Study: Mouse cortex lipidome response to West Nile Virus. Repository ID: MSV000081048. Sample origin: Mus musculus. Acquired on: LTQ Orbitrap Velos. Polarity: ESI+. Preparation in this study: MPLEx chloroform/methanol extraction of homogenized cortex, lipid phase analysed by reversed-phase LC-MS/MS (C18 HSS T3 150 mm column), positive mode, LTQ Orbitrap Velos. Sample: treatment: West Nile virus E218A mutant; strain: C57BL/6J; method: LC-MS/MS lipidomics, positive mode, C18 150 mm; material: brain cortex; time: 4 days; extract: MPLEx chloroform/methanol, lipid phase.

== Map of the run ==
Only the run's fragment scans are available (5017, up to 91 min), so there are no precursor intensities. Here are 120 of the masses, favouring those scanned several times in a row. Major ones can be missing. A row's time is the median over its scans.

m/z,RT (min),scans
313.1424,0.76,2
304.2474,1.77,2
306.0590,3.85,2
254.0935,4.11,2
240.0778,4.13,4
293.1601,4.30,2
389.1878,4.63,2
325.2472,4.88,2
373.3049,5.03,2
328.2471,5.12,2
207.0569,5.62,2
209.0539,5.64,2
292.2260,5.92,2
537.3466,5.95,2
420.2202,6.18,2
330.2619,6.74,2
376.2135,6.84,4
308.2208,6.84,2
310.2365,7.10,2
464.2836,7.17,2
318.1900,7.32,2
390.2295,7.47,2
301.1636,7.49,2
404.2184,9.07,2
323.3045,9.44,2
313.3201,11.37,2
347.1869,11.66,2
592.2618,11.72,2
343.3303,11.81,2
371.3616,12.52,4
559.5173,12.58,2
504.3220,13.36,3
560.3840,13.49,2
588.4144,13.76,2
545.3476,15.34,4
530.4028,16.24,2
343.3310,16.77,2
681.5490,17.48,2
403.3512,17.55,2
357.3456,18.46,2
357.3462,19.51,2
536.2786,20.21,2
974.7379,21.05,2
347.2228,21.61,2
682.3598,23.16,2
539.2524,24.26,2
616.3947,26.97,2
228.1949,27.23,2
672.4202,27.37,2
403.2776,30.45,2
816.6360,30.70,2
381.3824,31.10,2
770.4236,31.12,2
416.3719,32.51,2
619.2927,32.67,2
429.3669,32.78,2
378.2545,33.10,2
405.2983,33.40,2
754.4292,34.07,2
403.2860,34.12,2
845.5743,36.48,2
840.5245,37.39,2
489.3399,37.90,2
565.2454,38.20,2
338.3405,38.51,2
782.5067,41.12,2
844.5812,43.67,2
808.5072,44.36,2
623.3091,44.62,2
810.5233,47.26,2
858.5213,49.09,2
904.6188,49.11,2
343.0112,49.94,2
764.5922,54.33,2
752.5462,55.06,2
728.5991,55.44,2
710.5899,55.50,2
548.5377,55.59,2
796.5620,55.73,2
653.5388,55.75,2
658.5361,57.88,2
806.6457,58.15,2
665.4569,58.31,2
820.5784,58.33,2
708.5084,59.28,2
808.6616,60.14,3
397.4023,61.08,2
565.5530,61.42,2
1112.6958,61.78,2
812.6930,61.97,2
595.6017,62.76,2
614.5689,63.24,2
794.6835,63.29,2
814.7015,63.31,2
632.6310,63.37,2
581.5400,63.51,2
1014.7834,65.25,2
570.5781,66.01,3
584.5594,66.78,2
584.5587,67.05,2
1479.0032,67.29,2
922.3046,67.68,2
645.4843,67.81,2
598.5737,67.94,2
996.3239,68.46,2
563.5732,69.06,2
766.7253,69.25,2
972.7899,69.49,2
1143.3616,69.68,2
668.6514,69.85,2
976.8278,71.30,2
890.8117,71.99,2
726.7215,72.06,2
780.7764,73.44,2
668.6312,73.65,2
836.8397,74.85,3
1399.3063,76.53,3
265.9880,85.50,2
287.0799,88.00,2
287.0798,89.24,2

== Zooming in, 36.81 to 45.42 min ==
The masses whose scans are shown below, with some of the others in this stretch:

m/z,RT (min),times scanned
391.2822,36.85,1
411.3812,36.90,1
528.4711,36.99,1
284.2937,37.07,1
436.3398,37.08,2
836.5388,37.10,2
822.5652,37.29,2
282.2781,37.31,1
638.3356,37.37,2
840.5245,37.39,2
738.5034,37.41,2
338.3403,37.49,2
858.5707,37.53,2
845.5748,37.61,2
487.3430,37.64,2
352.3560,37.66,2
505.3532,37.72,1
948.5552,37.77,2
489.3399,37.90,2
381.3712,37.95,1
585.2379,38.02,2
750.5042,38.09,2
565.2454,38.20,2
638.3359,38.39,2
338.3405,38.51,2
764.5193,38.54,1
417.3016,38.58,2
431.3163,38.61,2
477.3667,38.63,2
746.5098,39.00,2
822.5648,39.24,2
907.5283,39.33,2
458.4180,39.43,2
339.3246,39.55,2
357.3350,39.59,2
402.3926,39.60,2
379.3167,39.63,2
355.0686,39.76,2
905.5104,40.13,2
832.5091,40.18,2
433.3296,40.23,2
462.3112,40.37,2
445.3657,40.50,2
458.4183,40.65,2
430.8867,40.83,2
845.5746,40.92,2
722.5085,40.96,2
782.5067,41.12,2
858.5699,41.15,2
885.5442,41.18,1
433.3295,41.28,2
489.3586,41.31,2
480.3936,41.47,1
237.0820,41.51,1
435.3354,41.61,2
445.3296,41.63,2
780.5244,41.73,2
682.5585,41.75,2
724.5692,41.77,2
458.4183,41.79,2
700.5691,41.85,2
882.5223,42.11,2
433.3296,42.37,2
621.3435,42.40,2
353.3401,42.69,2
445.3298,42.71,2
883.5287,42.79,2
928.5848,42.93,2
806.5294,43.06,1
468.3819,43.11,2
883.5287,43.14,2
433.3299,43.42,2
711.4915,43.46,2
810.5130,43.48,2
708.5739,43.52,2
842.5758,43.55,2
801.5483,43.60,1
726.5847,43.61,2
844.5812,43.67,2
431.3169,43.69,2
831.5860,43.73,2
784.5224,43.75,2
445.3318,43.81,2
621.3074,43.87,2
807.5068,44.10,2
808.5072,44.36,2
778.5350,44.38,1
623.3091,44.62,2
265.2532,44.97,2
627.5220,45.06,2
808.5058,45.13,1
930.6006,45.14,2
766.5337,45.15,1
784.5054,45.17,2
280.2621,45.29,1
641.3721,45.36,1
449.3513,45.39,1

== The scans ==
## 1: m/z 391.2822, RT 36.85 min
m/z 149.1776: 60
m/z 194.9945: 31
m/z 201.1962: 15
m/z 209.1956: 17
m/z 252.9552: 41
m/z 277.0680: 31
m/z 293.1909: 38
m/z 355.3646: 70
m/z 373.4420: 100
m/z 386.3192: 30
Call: Ion formula probably C24H39O4+. This scan alone may not settle the call.

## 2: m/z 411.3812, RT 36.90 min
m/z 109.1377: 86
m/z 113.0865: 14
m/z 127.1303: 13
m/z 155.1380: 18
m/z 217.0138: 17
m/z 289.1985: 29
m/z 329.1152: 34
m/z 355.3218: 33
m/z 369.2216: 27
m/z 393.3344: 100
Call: Ion formula probably C26H51O3+. This scan alone may not settle the call.

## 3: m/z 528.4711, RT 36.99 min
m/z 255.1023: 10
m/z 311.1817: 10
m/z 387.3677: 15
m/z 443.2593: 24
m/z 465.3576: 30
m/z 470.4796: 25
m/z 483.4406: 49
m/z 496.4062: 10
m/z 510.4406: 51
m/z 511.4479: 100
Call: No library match. Formula candidates: C30H62N3O4+ 0.46.

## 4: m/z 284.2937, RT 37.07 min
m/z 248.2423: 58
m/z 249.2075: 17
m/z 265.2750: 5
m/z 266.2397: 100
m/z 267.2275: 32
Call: Ion formula probably C18H38NO+. This scan alone may not settle the call. Some main peaks are unassigned, so the spectrum may be mixed.

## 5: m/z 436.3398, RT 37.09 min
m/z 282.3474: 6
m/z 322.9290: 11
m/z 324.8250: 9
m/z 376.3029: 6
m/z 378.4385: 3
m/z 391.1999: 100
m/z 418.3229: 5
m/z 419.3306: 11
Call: Ion formula probably C26H46NO4+. This scan alone may not settle the call. Some main peaks are unassigned, so the spectrum may be mixed.

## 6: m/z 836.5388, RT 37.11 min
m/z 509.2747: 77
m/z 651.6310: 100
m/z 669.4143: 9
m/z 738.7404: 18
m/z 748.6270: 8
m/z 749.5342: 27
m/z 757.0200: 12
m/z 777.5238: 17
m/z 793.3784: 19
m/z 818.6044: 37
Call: The ion is C46H79NO10P+. This scan alone may not settle the call. Some main peaks are unassigned, so the spectrum may be mixed.

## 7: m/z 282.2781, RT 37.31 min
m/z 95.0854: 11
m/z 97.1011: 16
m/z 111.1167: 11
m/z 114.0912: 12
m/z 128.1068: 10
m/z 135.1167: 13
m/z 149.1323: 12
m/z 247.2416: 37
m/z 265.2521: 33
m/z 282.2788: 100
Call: A weak lead: FA 18:1 amide, C18H35NO, [M+H]+.

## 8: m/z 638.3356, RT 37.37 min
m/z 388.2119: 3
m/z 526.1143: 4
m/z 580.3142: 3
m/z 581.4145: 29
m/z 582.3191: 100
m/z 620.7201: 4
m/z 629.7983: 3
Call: Ion formula probably C33H54NO7P2+. This ion alone may not settle the call.

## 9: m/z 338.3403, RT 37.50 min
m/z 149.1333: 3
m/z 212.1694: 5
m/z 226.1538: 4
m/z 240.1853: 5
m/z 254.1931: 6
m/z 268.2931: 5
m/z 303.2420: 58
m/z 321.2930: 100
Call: The ion is C22H44NO+. This scan alone may not settle the call. Some main peaks are unassigned, so the spectrum may be mixed.

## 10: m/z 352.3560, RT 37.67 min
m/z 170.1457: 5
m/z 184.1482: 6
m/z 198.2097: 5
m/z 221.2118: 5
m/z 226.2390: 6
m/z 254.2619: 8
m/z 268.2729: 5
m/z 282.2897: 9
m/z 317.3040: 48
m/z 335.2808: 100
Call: The ion is C23H46NO+. This scan alone may not settle the call. Some main peaks are unassigned, so the spectrum may be mixed.

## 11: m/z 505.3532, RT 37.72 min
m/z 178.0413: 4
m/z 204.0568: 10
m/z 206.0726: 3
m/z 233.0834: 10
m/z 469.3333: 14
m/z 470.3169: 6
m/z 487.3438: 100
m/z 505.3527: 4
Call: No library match. Formula candidates: C30H50ClN2O2+ 0.21. Losses from the precursor: H2O to 487.3438, 2 H2O to 469.3333.

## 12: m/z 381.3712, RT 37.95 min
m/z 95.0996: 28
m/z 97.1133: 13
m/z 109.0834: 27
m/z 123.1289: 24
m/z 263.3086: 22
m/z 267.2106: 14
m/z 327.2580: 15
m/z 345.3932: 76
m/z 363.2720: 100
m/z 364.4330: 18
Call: The ion is C25H49O2+. This scan alone may not settle the call.

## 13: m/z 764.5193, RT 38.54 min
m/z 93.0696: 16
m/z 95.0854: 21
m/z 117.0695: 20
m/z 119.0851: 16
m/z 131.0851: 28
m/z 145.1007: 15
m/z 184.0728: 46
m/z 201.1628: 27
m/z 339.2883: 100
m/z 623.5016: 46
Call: The ion is C43H75NO8P+.

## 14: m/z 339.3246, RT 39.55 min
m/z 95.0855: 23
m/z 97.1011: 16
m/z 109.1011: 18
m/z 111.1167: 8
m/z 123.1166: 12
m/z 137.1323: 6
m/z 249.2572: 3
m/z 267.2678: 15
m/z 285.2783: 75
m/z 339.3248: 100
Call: The ion is C22H43O2+.

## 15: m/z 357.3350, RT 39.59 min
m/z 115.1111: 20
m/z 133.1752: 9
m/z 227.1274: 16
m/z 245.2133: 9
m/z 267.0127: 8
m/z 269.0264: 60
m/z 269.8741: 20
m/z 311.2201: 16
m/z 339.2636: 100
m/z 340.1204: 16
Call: Ion formula probably C22H45O3+. This ion alone may not settle the call. Some main peaks are unassigned, so the spectrum may be mixed.

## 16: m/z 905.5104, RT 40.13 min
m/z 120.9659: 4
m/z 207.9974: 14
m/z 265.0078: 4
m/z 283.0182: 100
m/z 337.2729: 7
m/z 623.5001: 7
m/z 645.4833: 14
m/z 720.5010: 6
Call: C47H79NaO13P+; most likely C47H79O13P as [M+Na]+. No structure assigned.

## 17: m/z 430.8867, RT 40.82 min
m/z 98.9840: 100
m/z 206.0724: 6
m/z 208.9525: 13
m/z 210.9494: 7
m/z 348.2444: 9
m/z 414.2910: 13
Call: Likely inorganic or metal-containing ion. This scan alone may not settle the call.

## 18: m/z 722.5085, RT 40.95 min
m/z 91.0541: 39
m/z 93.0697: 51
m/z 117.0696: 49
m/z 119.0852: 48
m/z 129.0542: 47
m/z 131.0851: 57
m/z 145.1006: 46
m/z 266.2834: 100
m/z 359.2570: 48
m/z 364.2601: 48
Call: The ion is C41H73NO7P+. Class: Glycerophospholipids.

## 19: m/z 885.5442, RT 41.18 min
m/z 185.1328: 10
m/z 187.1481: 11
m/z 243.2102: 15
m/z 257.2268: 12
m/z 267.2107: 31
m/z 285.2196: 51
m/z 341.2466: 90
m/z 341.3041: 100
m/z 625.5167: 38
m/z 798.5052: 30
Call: C47H82O13P+; most likely C47H81O13P as [M+H]+. No structure assigned. Class: Glycerophospholipids.

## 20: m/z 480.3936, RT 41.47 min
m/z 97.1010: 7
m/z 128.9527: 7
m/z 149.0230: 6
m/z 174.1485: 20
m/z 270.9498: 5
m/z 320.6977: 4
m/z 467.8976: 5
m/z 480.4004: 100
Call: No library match. No confident formula. Low-mass fragments fit 174.1485 C9H20NO2+, 97.1010 C7H13+.

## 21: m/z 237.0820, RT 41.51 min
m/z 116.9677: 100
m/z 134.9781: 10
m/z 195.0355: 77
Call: Likely inorganic or metal-containing ion.

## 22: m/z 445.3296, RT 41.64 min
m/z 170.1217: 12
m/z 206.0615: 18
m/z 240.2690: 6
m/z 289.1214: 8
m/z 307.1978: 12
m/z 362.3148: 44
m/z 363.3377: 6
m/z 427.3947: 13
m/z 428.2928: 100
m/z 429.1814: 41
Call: Ion formula probably C28H45O4+.

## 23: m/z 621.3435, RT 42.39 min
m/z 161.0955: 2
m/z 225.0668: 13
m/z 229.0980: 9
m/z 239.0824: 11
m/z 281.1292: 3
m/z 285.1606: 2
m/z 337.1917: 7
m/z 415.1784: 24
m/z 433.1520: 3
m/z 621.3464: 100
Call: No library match. Formula candidates: C34H55O6P2+ 0.51. If right, neutral C34H54O6P2, [M+H]+.

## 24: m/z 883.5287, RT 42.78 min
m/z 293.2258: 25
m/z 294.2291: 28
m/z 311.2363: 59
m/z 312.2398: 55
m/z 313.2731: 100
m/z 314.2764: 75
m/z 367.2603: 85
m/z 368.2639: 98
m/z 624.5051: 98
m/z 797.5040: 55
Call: [M+H]+ of PI 38:6, C47H79O13P.

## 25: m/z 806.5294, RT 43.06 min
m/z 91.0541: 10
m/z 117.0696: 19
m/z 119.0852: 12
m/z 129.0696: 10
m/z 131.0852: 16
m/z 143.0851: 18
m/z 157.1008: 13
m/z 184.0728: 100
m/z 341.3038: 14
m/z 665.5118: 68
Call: The ion is C45H77NO9P+. Class: Glycerophospholipids.

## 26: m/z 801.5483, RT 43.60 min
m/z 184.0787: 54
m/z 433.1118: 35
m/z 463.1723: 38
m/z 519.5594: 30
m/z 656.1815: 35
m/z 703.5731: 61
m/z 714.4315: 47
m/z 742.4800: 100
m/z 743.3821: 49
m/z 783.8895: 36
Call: Ion formula probably C48H73N4O6+. This ion alone may not settle the call.

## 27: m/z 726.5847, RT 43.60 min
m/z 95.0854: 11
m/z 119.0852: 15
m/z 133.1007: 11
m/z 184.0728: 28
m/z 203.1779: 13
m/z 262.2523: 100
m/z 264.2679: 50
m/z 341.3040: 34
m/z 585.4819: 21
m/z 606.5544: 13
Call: hexosylceramide; HexCer 36:2;O2; C42H79NO8; [M+H]+.

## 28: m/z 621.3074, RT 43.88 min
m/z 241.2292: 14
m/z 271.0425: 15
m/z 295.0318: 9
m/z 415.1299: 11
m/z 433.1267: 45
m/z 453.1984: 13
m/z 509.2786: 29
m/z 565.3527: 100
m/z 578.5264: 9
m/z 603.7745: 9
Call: The ion is C33H51O7P2+. This scan alone may not settle the call.

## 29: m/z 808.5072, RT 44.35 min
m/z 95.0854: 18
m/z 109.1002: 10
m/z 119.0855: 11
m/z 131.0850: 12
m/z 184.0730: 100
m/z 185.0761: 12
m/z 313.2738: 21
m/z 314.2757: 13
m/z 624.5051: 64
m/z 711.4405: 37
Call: C44H75NO10P+; most likely C44H74NO10P as [M+H]+. No structure assigned.

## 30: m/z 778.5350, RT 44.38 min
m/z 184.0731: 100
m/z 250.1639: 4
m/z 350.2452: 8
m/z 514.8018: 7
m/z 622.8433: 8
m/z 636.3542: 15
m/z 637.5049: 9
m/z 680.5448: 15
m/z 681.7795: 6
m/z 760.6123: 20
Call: [M+H]+ of PC 36:6, C44H76NO8P (rule-based lipid annotation).

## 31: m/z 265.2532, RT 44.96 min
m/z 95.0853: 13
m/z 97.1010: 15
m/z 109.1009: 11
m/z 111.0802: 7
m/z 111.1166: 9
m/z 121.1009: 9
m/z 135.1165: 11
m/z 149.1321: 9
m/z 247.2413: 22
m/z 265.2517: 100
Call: The ion is C18H33O+. Class: Fatty Acyls.

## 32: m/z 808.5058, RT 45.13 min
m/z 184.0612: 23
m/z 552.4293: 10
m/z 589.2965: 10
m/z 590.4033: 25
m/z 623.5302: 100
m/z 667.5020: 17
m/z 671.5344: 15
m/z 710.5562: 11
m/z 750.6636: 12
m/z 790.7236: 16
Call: C44H75NO10P+; most likely C44H74NO10P as [M+H]+. No structure assigned. This scan alone may not settle the call.

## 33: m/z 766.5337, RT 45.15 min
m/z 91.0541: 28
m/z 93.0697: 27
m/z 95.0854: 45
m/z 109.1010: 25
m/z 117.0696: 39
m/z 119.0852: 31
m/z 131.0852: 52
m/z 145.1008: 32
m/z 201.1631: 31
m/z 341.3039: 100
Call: The ion is C43H77NO8P+.

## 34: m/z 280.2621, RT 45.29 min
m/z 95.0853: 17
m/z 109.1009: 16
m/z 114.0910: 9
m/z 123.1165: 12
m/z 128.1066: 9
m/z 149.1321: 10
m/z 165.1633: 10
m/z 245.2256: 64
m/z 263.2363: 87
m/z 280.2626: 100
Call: Likely the lipid FA 18:2 amide (C18H33NO, [M+H]+).

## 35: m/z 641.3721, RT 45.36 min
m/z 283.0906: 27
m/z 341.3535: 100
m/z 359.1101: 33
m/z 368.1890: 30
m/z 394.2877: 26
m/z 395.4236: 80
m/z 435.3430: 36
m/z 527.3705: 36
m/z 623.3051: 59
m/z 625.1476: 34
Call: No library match. No confident formula.

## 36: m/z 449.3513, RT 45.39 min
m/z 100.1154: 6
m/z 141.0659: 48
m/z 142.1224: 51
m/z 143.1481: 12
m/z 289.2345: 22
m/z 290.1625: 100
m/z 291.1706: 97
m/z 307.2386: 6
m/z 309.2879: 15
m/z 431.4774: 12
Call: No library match. No confident formula. Low-mass fragments fit 142.1224 C8H16NO+, 141.0659 C6H9N2O2+.

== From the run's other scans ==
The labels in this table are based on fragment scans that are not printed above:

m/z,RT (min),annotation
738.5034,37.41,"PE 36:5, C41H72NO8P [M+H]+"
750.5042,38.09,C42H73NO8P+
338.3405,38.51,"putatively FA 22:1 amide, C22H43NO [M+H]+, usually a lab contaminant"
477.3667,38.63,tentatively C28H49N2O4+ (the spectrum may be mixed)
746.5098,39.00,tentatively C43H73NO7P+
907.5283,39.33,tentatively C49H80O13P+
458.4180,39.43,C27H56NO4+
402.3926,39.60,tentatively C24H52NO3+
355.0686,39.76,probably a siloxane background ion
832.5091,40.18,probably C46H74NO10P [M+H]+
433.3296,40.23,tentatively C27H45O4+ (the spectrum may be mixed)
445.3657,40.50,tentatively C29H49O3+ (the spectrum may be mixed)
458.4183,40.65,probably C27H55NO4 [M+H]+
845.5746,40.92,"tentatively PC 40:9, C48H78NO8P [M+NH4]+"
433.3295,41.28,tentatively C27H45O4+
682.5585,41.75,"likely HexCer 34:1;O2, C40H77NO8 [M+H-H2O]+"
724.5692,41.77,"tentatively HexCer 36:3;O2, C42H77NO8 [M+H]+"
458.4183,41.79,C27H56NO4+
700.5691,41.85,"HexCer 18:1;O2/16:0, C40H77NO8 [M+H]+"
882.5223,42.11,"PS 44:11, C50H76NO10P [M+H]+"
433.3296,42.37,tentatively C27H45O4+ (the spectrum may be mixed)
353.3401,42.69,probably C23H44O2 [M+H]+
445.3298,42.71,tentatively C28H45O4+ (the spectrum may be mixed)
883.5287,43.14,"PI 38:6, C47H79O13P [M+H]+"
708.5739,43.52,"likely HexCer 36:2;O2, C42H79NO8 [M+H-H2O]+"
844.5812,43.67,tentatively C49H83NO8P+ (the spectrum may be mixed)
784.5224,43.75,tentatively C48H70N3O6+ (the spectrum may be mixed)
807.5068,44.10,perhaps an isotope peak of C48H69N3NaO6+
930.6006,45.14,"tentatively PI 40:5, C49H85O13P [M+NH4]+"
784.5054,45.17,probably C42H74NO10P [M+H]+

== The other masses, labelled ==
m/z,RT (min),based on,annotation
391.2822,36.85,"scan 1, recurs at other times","tentatively C24H39O4+ (perhaps background, or a peak's tail)"
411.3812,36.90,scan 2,tentatively C26H51O3+
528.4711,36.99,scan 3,unknown
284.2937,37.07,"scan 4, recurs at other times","tentatively C18H38NO+ (the spectrum may be mixed) (perhaps background, or a peak's tail)"
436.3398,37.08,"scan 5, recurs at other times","tentatively C26H46NO4+ (the spectrum may be mixed) (perhaps background, or a peak's tail)"
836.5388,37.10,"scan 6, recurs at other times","probably C46H79NO10P+ (the spectrum may be mixed) (perhaps background, or a peak's tail)"
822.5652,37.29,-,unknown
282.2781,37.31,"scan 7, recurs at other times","tentatively FA 18:1 amide, C18H35NO [M+H]+, usually a lab contaminant (perhaps background, or a peak's tail)"
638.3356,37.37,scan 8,tentatively C33H54NO7P2+
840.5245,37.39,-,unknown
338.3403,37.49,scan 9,probably C22H44NO+ (the spectrum may be mixed)
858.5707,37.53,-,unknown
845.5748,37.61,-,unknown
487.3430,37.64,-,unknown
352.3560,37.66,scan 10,probably C23H46NO+ (the spectrum may be mixed)
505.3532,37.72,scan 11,unknown
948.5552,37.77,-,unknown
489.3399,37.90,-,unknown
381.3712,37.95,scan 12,probably C25H49O2+
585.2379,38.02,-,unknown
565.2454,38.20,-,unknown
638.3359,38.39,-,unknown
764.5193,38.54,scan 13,C43H75NO8P+
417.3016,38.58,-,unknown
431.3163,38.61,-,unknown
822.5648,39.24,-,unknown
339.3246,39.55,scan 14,C22H43O2+
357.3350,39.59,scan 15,tentatively C22H45O3+ (the spectrum may be mixed)
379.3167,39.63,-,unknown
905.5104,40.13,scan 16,probably C47H79O13P [M+Na]+
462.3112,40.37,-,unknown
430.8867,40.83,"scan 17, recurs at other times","probably an inorganic or metal-containing ion (perhaps background, or a peak's tail)"
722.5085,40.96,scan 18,C41H73NO7P+
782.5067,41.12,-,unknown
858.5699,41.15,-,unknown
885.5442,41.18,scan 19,probably C47H81O13P [M+H]+
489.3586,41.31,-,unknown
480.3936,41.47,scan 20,unknown
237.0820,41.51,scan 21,probably an inorganic or metal-containing ion
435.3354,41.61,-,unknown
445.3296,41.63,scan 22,tentatively C28H45O4+
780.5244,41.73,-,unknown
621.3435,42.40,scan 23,unknown
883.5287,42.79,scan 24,"PI 38:6, C47H79O13P [M+H]+"
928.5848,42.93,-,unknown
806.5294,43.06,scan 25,C45H77NO9P+
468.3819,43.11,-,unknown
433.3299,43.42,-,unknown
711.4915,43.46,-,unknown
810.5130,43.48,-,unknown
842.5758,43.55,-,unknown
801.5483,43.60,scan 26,tentatively C48H73N4O6+
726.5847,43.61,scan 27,"HexCer 36:2;O2, C42H79NO8 [M+H]+"
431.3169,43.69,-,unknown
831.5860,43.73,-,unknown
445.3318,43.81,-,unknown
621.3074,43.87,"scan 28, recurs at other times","probably C33H51O7P2+ (perhaps background, or a peak's tail)"
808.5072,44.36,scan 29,probably C44H74NO10P [M+H]+
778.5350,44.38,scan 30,"PC 36:6, C44H76NO8P [M+H]+"
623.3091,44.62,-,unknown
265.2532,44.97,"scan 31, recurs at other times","C18H33O+ (perhaps background, or a peak's tail)"
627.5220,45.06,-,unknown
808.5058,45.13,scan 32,probably C44H74NO10P [M+H]+
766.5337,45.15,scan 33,C43H77NO8P+
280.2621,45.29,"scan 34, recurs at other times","likely FA 18:2 amide, C18H33NO [M+H]+ (perhaps background, or a peak's tail)"
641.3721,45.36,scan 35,unknown
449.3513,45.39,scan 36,unknown